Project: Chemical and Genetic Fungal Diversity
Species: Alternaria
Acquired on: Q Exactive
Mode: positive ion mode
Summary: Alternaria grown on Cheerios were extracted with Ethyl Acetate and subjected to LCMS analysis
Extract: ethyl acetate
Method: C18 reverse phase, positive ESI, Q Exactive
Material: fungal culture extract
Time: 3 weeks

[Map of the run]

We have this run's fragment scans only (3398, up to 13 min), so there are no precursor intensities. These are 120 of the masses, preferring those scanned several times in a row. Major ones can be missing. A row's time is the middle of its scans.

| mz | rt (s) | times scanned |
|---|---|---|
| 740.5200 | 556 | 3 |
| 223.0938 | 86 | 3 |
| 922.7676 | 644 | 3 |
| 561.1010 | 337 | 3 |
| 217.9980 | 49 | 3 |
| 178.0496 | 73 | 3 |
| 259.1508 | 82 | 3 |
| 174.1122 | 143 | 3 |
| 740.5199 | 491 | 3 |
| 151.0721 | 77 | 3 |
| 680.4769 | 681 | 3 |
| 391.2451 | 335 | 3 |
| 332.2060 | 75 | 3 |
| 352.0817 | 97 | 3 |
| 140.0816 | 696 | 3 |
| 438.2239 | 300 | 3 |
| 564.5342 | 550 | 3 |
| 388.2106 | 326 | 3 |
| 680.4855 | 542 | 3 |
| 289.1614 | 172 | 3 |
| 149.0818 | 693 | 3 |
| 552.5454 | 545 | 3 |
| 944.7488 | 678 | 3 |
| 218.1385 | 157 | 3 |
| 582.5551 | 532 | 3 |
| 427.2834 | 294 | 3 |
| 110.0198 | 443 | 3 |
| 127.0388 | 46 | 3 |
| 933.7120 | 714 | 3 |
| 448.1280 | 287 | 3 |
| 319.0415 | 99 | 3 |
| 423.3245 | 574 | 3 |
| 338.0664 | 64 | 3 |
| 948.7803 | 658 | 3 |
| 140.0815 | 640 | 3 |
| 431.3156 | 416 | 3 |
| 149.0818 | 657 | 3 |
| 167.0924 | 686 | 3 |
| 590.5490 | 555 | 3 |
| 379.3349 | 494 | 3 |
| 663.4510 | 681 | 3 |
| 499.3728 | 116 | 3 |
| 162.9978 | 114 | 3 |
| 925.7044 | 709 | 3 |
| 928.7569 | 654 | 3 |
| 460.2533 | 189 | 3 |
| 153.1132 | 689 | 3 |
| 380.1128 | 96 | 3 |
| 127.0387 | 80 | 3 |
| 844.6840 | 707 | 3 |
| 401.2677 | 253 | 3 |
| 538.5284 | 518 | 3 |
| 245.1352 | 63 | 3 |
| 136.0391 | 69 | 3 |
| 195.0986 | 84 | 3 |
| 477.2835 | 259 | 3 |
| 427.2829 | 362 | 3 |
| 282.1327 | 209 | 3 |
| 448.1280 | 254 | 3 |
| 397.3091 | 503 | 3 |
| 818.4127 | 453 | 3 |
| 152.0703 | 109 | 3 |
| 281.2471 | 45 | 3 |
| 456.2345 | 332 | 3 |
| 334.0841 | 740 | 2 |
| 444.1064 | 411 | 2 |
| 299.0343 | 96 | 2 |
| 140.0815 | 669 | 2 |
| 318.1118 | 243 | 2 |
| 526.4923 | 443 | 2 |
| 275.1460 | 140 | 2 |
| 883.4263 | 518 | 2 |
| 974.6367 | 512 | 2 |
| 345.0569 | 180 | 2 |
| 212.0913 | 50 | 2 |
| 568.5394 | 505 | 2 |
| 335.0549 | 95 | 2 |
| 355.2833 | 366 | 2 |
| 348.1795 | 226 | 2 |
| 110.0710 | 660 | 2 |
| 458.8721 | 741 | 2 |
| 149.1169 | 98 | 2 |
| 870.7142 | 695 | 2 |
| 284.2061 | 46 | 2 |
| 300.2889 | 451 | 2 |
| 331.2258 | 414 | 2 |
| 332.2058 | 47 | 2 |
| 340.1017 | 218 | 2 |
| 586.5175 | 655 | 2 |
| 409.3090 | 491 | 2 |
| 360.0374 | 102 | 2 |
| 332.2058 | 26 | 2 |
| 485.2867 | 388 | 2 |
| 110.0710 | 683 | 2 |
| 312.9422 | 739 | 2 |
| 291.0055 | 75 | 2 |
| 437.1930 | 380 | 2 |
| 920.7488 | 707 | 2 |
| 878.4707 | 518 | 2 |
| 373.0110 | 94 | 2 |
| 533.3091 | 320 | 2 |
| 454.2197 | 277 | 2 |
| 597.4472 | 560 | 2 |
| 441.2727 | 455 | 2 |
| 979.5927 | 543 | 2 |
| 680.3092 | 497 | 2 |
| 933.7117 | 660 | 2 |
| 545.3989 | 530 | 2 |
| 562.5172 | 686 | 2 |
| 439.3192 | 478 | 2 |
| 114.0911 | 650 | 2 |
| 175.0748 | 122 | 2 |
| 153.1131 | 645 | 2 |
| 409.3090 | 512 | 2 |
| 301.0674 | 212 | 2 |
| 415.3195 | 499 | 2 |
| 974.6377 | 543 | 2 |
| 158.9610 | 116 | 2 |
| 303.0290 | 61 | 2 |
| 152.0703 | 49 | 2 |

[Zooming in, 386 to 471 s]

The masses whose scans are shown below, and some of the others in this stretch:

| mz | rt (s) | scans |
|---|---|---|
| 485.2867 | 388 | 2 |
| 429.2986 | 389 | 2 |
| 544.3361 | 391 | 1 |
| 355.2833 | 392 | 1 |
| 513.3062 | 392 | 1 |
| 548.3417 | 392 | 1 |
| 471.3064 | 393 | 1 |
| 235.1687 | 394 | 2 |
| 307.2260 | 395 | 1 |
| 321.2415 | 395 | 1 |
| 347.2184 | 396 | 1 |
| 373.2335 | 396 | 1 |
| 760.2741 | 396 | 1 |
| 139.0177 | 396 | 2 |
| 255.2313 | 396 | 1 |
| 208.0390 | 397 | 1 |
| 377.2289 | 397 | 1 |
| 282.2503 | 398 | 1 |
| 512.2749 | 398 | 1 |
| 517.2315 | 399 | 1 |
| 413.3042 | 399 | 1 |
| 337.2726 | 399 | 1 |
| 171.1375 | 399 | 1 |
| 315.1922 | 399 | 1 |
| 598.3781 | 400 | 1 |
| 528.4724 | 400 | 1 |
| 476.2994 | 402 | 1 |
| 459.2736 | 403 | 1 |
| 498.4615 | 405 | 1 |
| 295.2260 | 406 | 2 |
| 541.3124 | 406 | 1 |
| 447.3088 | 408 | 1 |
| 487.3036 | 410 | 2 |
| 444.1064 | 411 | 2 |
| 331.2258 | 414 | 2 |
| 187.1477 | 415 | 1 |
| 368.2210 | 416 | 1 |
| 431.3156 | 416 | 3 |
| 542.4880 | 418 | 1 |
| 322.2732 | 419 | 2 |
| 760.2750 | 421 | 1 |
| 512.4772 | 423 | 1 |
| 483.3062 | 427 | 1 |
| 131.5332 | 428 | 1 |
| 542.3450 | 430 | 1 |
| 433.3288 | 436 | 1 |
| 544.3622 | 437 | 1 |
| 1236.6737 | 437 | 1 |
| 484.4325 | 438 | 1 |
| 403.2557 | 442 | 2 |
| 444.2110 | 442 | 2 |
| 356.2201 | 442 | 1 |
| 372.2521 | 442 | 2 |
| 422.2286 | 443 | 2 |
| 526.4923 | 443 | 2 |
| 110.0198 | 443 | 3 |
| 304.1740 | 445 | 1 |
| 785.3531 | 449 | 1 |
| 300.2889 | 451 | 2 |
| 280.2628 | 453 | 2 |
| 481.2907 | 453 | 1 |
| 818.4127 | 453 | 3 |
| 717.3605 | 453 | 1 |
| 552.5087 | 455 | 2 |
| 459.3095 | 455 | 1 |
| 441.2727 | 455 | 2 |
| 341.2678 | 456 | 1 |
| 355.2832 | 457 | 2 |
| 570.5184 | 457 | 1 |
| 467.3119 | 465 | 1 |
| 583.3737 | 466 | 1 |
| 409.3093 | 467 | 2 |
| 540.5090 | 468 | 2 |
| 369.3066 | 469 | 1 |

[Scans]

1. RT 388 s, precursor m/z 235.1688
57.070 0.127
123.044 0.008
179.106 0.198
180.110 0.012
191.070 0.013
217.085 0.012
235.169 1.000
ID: [M+H]+ of C15H22O2, probably 3,5-Ditert-butyl-4-hydroxybenzaldehyde, CC(C)(C)c1cc(C=O)cc(C(C)(C)C)c1O. Estimated probability 0.88.
Peak formulas, by exact mass: 57.070 C4H9+ from *C(C)(C)C | 123.044 C7H7O2+ | 179.106 C11H15O2+ from *c1cc(C=O)cc(C(C)(C)C)c1O | 235.169 C15H23O2+ precursor
Ranked candidates for C15H22O2 [M+H]+: 3,5-Ditert-butyl-4-hydroxybenzaldehyde, CC(C)(C)c1cc(C=O)cc(C(C)(C)C)c1O: 0.88 | 3,5-Di-tert-butylsalicylaldehyde, CC(C)(C)c1cc(C=O)c(O)c(C(C)(C)C)c1: 0.06 | other: 0.06

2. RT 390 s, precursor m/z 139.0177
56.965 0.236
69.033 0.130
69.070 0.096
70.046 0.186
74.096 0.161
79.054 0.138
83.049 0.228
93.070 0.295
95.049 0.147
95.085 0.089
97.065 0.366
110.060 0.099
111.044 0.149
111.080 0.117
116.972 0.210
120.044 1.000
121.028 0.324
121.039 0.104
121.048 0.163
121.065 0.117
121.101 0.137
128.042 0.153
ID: Probably not a sample metabolite as such: calcium adduct ion, CaC4H7N2O+. This scan alone may not settle the call. Estimated probability 0.77.

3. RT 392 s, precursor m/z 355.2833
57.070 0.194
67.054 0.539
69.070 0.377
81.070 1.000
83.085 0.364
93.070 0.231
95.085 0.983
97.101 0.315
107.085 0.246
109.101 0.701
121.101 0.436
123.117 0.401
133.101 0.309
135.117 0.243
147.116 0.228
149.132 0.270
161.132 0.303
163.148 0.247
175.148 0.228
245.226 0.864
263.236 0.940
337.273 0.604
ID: Ion C21H39O4+, likely [M+H]+ of C21H38O4; structure open. Estimated probability 0.97.
Peak formulas, by exact mass: 57.070 C4H9+ | 67.054 C5H7+ | 69.070 C5H9+ | 81.070 C6H9+ | 83.085 C6H11+ | 93.070 C7H9+ | 95.085 C7H11+ | 97.101 C7H13+ | 107.085 C8H11+ | 109.101 C8H13+ | 123.117 C9H15+ | 133.101 C10H13+ | 135.117 C10H15+ | 147.116 C11H15+ | 149.132 C11H17+ | 161.132 C12H17+ | 163.148 C12H19+ | 175.148 C13H19+ | 245.226 C18H29+ | 263.236 C18H31O+ (C3H8O3 lost) | 337.273 C21H37O3+ (H2O lost)

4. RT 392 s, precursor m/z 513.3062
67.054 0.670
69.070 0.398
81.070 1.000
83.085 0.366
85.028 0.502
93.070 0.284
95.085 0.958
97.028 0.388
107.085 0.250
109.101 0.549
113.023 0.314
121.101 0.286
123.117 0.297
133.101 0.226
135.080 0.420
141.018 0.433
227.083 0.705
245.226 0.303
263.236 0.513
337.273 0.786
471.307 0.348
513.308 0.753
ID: Small ions: 141.018 C6H5O4+, 135.080 C9H11O+, 133.101 C10H13+, 123.117 C9H15+, 113.023 C5H5O3+, 109.101 C8H13+, 107.085 C8H11+, 97.028 C5H5O2+, 95.085 C7H11+, 93.070 C7H9+, 85.028 C4H5O2+, 83.085 C6H11+, 81.070 C6H9+, 69.070 C5H9+, 67.054 C5H7+. Ranked ion formulas (unconfirmed): C28H41N4O5+ 0.34.

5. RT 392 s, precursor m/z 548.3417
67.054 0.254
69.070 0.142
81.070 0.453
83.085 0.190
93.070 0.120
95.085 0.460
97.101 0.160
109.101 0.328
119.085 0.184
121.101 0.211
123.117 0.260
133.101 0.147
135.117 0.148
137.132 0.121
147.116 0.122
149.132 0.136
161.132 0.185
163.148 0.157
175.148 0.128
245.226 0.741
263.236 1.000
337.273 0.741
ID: Ion C27H50NO10+, likely [M+NH4]+ of C27H46O10; structure open. Estimated probability 0.92. Class: Fatty Acyls.
Peak formulas, by exact mass: 67.054 C5H7+ | 69.070 C5H9+ | 81.070 C6H9+ | 83.085 C6H11+ | 93.070 C7H9+ | 95.085 C7H11+ | 97.101 C7H13+ | 109.101 C8H13+ | 119.085 C9H11+ | 123.117 C9H15+ | 133.101 C10H13+ | 135.117 C10H15+ | 137.132 C10H17+ | 147.116 C11H15+ | 149.132 C11H17+ | 161.132 C12H17+ | 163.148 C12H19+ | 175.148 C13H19+ | 245.226 C18H29+ | 263.236 C18H31O+ | 337.273 C21H37O3+

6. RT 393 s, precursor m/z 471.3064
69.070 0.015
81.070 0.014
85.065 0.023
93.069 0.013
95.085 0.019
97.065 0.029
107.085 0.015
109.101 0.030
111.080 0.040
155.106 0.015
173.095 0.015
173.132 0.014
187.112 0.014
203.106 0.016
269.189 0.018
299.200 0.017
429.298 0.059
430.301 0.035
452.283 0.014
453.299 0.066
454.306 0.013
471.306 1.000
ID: Tentative composition C27H44NaO5+. This ion alone may not settle the call. Estimated probability 0.68.
Peak formulas, by exact mass: 69.070 C5H9+ | 81.070 C6H9+ | 85.065 C5H9O+ | 93.069 C7H9+ | 95.085 C7H11+ | 97.065 C6H9O+ | 107.085 C8H11+ | 109.101 C8H13+ | 111.080 C7H11O+ | 155.106 C9H15O2+ | 173.095 C12H13O+ | 173.132 C13H17+ | 187.112 C13H15O+ | 203.106 C13H15O2+ | 269.189 C19H25O+ | 299.200 C20H27O2+ | 429.298 C27H41O4+ | 471.306 C27H44NaO5+ precursor

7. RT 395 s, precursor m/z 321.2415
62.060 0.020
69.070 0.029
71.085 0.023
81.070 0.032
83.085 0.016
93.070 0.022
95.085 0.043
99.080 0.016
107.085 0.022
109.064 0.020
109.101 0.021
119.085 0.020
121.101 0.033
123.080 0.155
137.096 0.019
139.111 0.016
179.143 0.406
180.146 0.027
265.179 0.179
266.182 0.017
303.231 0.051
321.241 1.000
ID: A weak lead: FA 20:4;O, C20H32O3, [M+H]+. Estimated probability 0.53.
Peak formulas, by exact mass: 69.070 C5H9+ | 71.085 C5H11+ | 81.070 C6H9+ | 83.085 C6H11+ | 93.070 C7H9+ | 95.085 C7H11+ | 99.080 C6H11O+ | 107.085 C8H11+ | 109.064 C7H9O+ | 109.101 C8H13+ | 119.085 C9H11+ | 123.080 C8H11O+ | 137.096 C9H13O+ | 139.111 C9H15O+ | 179.143 C12H19O+ | 265.179 C16H25O3+ (C4H8 lost) | 303.231 C20H31O2+ (H2O lost) | 321.241 C20H33O3+ precursor

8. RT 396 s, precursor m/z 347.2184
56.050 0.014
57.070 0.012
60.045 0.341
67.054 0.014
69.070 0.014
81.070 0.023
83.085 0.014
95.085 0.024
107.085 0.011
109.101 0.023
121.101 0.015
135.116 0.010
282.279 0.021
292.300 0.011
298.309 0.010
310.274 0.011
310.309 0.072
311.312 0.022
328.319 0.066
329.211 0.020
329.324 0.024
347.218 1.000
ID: The ion is C19H32NaO4+. This ion alone may not settle the call.

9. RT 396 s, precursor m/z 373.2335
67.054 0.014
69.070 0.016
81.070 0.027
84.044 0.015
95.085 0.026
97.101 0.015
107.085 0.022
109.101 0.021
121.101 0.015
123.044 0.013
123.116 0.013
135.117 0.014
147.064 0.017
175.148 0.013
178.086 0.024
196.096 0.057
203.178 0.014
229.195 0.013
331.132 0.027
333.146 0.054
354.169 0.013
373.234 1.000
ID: The ion is C21H34NaO4+. This ion alone may not settle the call. Estimated probability 0.97.
Peak formulas, by exact mass: 67.054 C5H7+ | 69.070 C5H9+ | 81.070 C6H9+ | 95.085 C7H11+ | 97.101 C7H13+ | 107.085 C8H11+ | 109.101 C8H13+ | 123.044 C7H7O2+ | 123.116 C9H15+ | 135.117 C10H15+ | 147.064 C6H11O4+ | 175.148 C13H19+ | 203.178 C15H23+ | 229.195 C17H25+ | 373.234 C21H34NaO4+ precursor

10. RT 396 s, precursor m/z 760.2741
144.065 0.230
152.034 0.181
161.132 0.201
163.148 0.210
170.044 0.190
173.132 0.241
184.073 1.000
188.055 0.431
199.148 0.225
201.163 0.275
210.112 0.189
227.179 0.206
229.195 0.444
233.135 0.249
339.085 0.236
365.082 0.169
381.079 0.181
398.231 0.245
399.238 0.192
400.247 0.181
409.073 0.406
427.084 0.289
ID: Small ions: 173.132 C13H17+, 163.148 C12H19+, 161.132 C12H17+, 144.065 C6H10NO3+.

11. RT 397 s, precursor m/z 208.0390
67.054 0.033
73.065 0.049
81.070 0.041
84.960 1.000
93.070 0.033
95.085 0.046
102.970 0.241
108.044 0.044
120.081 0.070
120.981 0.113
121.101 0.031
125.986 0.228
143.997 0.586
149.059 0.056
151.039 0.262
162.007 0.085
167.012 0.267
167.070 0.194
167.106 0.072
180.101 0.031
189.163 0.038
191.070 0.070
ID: Probably not a sample metabolite as such: calcium adduct ion, CaC7H10N3O2+. This scan alone may not settle the call. Estimated probability 0.79.

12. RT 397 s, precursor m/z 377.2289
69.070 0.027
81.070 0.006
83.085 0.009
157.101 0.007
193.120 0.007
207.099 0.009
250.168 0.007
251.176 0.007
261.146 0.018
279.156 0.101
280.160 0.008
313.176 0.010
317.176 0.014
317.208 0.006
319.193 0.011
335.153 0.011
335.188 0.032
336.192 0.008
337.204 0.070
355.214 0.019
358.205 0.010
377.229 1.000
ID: Ion C20H34NaO5+, likely [M+Na]+ of C20H34O5; structure open.

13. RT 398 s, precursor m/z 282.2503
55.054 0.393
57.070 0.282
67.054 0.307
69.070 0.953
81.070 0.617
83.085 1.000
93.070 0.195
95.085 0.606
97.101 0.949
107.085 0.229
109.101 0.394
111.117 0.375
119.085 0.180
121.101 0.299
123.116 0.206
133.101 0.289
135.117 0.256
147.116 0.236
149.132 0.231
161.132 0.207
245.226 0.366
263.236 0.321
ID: The ion is C18H33O2+. The selected precursor is its M+1 isotope peak. Estimated probability 0.96.

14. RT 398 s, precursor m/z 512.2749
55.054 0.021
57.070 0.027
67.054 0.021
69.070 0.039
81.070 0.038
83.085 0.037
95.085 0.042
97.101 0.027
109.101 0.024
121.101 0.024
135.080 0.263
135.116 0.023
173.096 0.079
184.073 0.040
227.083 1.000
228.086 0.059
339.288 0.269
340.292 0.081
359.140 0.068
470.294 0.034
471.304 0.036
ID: Ion C27H43ClNO6+, likely [M+NH4]+ of C27H39ClO6; structure open. Estimated probability 0.81. Class: Benzene and substituted derivatives.
Peak formulas, by exact mass: 95.085 C7H11+ | 135.080 C9H11O+ | 173.096 C12H13O+ | 227.083 C12H16ClO2+ | 339.288 C21H39O3+
Ranked candidates for C27H39ClO6 [M+NH4]+: CCCCOCCOCC(O)COc1ccc(C(C)(C)c2ccc(OCC(O)CCl)cc2)cc1 (in silico): 0.19 | other: 0.81

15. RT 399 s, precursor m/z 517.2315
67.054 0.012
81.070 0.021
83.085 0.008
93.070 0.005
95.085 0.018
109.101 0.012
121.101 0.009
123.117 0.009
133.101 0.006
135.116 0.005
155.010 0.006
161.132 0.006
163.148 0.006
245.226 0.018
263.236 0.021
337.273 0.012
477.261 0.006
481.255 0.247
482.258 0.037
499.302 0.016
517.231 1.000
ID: Comes out with scan 14, and the two masses fit one molecule, C27H39ClO6, as [M+NH4]+ there and [M+Na]+ here. That would make the ion C27H39ClNaO6+.
Peak formulas, by exact mass: 67.054 C5H7+ | 81.070 C6H9+ | 95.085 C7H11+ | 109.101 C8H13+ | 245.226 C18H29+ | 263.236 C18H31O+ | 337.273 C21H37O3+ | 481.255 C27H38NaO6+ (HCl lost) | 517.231 C27H39ClNaO6+ precursor

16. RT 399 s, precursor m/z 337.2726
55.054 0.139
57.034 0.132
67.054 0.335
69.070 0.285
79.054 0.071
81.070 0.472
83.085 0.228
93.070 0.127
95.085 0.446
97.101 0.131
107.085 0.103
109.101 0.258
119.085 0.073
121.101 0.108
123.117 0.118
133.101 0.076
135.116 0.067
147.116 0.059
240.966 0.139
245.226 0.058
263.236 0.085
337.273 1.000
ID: A weak lead: MG 18:2, C21H38O4, [M+H-H2O]+. Estimated probability 0.70.
Peak formulas, by exact mass: 55.054 C4H7+ | 57.034 C3H5O+ | 67.054 C5H7+ | 69.070 C5H9+ | 79.054 C6H7+ | 81.070 C6H9+ | 83.085 C6H11+ | 93.070 C7H9+ | 95.085 C7H11+ | 97.101 C7H13+ | 107.085 C8H11+ | 109.101 C8H13+ | 119.085 C9H11+ | 123.117 C9H15+ | 133.101 C10H13+ | 135.116 C10H15+ | 147.116 C11H15+ | 245.226 C18H29+ (C3H8O3 lost) | 263.236 C18H31O+ (C3H6O2 lost) | 337.273 C21H37O3+ precursor

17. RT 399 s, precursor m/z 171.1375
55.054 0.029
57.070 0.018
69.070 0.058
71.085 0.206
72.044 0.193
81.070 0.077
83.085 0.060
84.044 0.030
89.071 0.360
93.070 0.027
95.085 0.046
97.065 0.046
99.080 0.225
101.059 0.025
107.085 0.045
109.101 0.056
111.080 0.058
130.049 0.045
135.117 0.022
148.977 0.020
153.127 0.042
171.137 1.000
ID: Ion C10H19O2+, likely [M+H]+ of C10H18O2; structure open. Estimated probability 0.97.
Peak formulas, by exact mass: 55.054 C4H7+ | 57.070 C4H9+ | 69.070 C5H9+ | 71.085 C5H11+ | 81.070 C6H9+ (C4H10O2 lost) | 83.085 C6H11+ (C4H8O2 lost) | 93.070 C7H9+ | 95.085 C7H11+ (C3H8O2 lost) | 97.065 C6H9O+ (C4H10O lost) | 99.080 C6H11O+ (C4H8O lost) | 101.059 C5H9O2+ (C5H10 lost) | 107.085 C8H11+ | 109.101 C8H13+ (C2H6O2 lost) | 111.080 C7H11O+ (C3H8O lost) | 135.117 C10H15+ (2 H2O lost) | 153.127 C10H17O+ (H2O lost) | 171.137 C10H19O2+ precursor
Ranked candidates for C10H18O2 [M+H]+: 3-methylnonane-2,4-dione, CCCCCC(=O)C(C)C(C)=O: 0.12 | other: 0.88

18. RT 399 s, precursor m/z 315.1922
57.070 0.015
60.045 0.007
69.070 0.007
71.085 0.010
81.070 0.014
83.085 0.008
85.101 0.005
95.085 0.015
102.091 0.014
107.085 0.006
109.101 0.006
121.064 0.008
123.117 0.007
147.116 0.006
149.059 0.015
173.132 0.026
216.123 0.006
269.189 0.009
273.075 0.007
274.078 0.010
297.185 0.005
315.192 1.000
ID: Ion C18H28NaO3+, likely [M+Na]+ of C18H28O3; structure open. Estimated probability 0.80.
Peak formulas, by exact mass: 57.070 C4H9+ | 69.070 C5H9+ | 71.085 C5H11+ | 81.070 C6H9+ | 83.085 C6H11+ | 85.101 C6H13+ | 95.085 C7H11+ | 107.085 C8H11+ | 109.101 C8H13+ | 121.064 C8H9O+ | 123.117 C9H15+ | 147.116 C11H15+ | 149.059 C9H9O2+ | 173.132 C13H17+ | 315.192 C18H28NaO3+ precursor

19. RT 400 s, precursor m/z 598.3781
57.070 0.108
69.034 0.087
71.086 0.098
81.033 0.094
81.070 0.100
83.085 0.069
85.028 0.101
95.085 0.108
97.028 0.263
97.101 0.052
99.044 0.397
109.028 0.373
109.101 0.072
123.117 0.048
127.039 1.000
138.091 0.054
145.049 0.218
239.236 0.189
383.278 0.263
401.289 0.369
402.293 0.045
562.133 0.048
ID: [M+NH4]+ of C28H52O12; a weak lead is alpha,alpha'-Trehalose 6-palmitate, CCCCCCCCCCCCCCCC(=O)OCC1OC(OC2OC(CO)C(O)C(O)C2O)C(O)C(O)C1O or something close to it. Estimated probability 0.50.
Peak formulas, by exact mass: 57.070 C4H9+ | 69.034 C4H5O+ | 71.086 C5H11+ | 81.033 C5H5O+ | 81.070 C6H9+ | 83.085 C6H11+ | 85.028 C4H5O2+ | 95.085 C7H11+ | 97.028 C5H5O2+ | 97.101 C7H13+ | 99.044 C5H7O2+ | 109.028 C6H5O2+ | 109.101 C8H13+ | 123.117 C9H15+ | 127.039 C6H7O3+ | 145.049 C6H9O4+ | 239.236 C16H31O+ | 401.289 C22H41O6+

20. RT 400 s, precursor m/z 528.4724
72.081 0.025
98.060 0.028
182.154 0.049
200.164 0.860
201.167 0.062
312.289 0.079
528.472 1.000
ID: Tentative composition C30H62N3O4+. Estimated probability 0.58.
Peak formulas, by exact mass: 182.154 C11H20NO+ | 200.164 C11H22NO2+ | 312.289 C19H38NO2+ | 528.472 C30H62N3O4+ precursor

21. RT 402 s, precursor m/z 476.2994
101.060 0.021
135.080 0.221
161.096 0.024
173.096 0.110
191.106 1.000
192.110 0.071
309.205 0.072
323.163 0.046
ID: [M+NH4]+ of C27H38O6, probably CCCCOCCOCC(O)COc1ccc(C(C)(C)c2ccc(OCC3CO3)cc2)cc1. Estimated probability 0.78. Class: Benzene and substituted derivatives.
Peak formulas, by exact mass: 135.080 C9H11O+ | 173.096 C12H13O+ | 191.106 C12H15O2+ from *C(C)(C)c1ccc(OCC2CO2)cc1 | 309.205 C18H29O4+ from *C(C)(C)c1ccc(OCC(O)COCCOCCCC)cc1
Ranked candidates for C27H38O6 [M+NH4]+: CCCCOCCOCC(O)COc1ccc(C(C)(C)c2ccc(OCC3CO3)cc2)cc1: 0.78 | other: 0.22

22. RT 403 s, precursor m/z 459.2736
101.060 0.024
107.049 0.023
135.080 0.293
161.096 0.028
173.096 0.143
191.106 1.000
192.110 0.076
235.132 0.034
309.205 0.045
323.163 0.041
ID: Comes out with scan 21, and the two masses fit one molecule, C27H38O6, as [M+NH4]+ there and [M+H]+ here. [M+H]+ of C27H38O6, probably CCCCOCCOCC(O)COc1ccc(C(C)(C)c2ccc(OCC3CO3)cc2)cc1. Estimated probability 0.71. Class: Benzene and substituted derivatives.
Peak formulas, by exact mass: 135.080 C9H11O+ | 173.096 C12H13O+ | 191.106 C12H15O2+ from *C(C)(C)c1ccc(OCC2CO2)cc1 | 309.205 C18H29O4+ from *C(C)(C)c1ccc(OCC(O)COCCOCCCC)cc1
Ranked candidates for C27H38O6 [M+H]+: CCCCOCCOCC(O)COc1ccc(C(C)(C)c2ccc(OCC3CO3)cc2)cc1: 0.71 | other: 0.29

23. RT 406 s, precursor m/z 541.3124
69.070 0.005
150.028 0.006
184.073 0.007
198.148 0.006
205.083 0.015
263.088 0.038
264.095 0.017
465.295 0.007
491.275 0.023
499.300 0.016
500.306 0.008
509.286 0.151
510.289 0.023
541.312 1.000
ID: Ion C30H46NaO7+, likely [M+Na]+ of C30H46O7; structure open. Estimated probability 0.98.
Peak formulas, by exact mass: 205.083 C10H14NaO3+ | 263.088 C12H16NaO5+ | 465.295 C28H42NaO4+ (C2H4O3 lost) | 499.300 C28H44NaO6+ (C2H2O lost) | 509.286 C29H42NaO6+ (CH4O lost) | 541.312 C30H46NaO7+ precursor

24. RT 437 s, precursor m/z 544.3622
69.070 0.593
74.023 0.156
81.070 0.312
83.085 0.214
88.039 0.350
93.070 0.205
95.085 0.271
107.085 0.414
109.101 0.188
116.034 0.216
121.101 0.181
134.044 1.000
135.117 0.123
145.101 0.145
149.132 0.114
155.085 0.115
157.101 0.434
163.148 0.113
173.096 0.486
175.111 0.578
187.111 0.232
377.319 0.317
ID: The ion is C32H50NO6+. Estimated probability 0.91.
Peak formulas, by exact mass: 69.070 C5H9+ | 74.023 C2H4NO2+ | 81.070 C6H9+ | 83.085 C6H11+ | 88.039 C3H6NO2+ | 93.070 C7H9+ | 95.085 C7H11+ | 107.085 C8H11+ | 109.101 C8H13+ | 116.034 C4H6NO3+ | 134.044 C4H8NO4+ | 135.117 C10H15+ | 145.101 C11H13+ | 149.132 C11H17+ | 155.085 C12H11+ | 157.101 C12H13+ | 163.148 C12H19+ | 173.096 C12H13O+ | 175.111 C12H15O+ | 187.111 C13H15O+ | 377.319 C28H41+

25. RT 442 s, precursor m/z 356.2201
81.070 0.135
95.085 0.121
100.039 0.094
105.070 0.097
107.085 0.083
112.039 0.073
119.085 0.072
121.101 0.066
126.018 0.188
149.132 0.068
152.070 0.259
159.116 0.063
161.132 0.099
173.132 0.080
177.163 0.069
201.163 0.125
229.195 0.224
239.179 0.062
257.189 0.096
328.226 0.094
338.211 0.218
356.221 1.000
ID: Tentative composition C22H30NO3+. Estimated probability 0.76.
Peak formulas, by exact mass: 81.070 C6H9+ | 95.085 C7H11+ | 100.039 C4H6NO2+ | 105.070 C8H9+ | 107.085 C8H11+ | 112.039 C5H6NO2+ | 119.085 C9H11+ | 126.018 C5H4NO3+ | 149.132 C11H17+ | 152.070 C8H10NO2+ | 159.116 C12H15+ | 161.132 C12H17+ | 173.132 C13H17+ | 177.163 C13H21+ | 201.163 C15H21+ | 229.195 C17H25+ | 239.179 C18H23+ | 257.189 C18H25O+ (C4H5NO2 lost) | 328.226 C21H30NO2+ (CO lost) | 338.211 C22H28NO2+ (H2O lost) | 356.221 C22H30NO3+ precursor

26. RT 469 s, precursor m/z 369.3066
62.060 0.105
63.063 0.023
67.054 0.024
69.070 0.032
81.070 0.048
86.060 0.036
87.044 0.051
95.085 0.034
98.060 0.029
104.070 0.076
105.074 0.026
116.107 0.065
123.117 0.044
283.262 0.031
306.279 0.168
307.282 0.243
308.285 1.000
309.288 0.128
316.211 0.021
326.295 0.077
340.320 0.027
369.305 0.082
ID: Small ions: 116.107 C6H14NO+, 104.070 C4H10NO2+, 87.044 C4H7O2+, 62.060 C2H8NO+.

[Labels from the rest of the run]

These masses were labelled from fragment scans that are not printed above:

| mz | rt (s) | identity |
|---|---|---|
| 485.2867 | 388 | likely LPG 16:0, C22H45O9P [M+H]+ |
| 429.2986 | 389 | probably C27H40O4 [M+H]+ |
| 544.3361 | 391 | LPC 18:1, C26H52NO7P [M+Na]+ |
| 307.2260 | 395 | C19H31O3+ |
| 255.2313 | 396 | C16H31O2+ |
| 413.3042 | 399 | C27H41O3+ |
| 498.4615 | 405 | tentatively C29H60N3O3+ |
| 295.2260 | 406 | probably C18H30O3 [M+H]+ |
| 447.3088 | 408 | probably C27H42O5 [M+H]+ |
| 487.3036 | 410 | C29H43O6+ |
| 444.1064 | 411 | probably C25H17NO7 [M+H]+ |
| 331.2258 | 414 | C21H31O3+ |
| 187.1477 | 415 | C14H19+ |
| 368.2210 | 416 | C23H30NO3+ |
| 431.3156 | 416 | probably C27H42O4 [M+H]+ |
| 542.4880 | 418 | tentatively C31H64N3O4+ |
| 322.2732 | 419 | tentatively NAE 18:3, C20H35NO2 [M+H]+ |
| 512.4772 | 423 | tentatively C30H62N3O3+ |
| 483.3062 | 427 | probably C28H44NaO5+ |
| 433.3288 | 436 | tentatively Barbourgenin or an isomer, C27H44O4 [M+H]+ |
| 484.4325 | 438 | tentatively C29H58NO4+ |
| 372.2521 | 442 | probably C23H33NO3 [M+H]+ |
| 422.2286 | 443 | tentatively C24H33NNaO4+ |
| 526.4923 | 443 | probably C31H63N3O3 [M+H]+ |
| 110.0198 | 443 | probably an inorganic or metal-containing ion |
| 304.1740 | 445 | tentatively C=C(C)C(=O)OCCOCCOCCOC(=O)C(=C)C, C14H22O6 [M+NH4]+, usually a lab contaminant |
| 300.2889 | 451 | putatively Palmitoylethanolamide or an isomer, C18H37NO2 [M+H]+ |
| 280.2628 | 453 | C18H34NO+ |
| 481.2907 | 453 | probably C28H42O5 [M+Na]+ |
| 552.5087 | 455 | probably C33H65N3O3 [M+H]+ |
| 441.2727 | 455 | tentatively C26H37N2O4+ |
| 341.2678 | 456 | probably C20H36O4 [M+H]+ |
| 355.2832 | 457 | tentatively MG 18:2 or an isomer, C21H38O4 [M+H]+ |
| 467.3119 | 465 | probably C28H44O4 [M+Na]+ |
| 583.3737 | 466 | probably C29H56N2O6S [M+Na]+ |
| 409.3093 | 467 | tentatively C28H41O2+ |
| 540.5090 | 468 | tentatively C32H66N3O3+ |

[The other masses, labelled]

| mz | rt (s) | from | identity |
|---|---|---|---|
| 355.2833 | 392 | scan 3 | probably C21H38O4 [M+H]+ |
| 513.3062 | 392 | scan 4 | not assigned |
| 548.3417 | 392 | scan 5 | probably C27H46O10 [M+NH4]+ |
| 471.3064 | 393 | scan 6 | tentatively C27H44NaO5+ |
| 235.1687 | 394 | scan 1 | likely 3,5-Ditert-butyl-4-hydroxybenzaldehyde, C15H22O2 [M+H]+, usually a lab contaminant |
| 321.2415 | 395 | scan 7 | tentatively FA 20:4;O, C20H32O3 [M+H]+ |
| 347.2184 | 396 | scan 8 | probably C19H32NaO4+ |
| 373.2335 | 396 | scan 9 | probably C21H34NaO4+ |
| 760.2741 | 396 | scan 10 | not assigned |
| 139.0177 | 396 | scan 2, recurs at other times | probably a calcium adduct ion (perhaps background, or a peak's tail) |
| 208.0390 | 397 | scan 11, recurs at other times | probably a calcium adduct ion (perhaps background, or a peak's tail) |
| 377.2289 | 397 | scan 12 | probably C20H34O5 [M+Na]+ |
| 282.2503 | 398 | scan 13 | perhaps an isotope peak of C18H33O2+ |
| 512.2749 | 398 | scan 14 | probably C27H39ClO6 [M+NH4]+ |
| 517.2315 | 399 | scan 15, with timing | probably [M+Na]+ of the molecule that gives 512.2749 (C27H39ClO6) |
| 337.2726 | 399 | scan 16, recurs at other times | tentatively MG 18:2, C21H38O4 [M+H-H2O]+ (perhaps background, or a peak's tail) |
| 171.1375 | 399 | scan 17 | probably C10H18O2 [M+H]+ |
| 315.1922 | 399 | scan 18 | probably C18H28O3 [M+Na]+ |
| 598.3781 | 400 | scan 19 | tentatively alpha,alpha'-Trehalose 6-palmitate or an isomer, C28H52O12 [M+NH4]+ |
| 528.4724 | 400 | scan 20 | tentatively C30H62N3O4+ |
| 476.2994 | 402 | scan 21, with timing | probably [M+NH4]+ of the molecule that gives 459.2736 (C27H38O6), usually a lab contaminant |
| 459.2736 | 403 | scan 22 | likely CCCCOCCOCC(O)COc1ccc(C(C)(C)c2ccc(OCC3CO3)cc2)cc1, C27H38O6 [M+H]+, usually a lab contaminant |
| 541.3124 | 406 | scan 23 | probably C30H46O7 [M+Na]+ |
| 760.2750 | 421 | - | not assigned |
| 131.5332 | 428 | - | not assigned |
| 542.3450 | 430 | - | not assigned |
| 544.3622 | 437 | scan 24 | C32H50NO6+ |
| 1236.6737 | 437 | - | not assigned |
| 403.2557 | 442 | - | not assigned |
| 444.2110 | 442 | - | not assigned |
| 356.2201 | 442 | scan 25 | tentatively C22H30NO3+ |
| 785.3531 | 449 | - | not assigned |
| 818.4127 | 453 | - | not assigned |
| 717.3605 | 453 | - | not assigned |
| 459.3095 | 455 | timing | probably [M+H]+ of the molecule that gives 481.2907 (C28H42O5) |
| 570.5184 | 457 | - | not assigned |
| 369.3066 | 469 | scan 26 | not assigned |

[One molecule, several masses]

- At 398 s, 2 masses probably come from one molecule, C27H39ClO6: 512.2749 [M+NH4]+ and 517.2315 [M+Na]+.
- At 403 s, 2 masses probably come from one molecule, likely CCCCOCCOCC(O)COc1ccc(C(C)(C)c2ccc(OCC3CO3)cc2)cc1 (C27H38O6), usually a lab contaminant: 459.2736 [M+H]+ and 476.2994 [M+NH4]+.
- At 453 s, 2 masses probably come from one molecule, C28H42O5: 481.2907 [M+Na]+ and 459.3095 [M+H]+.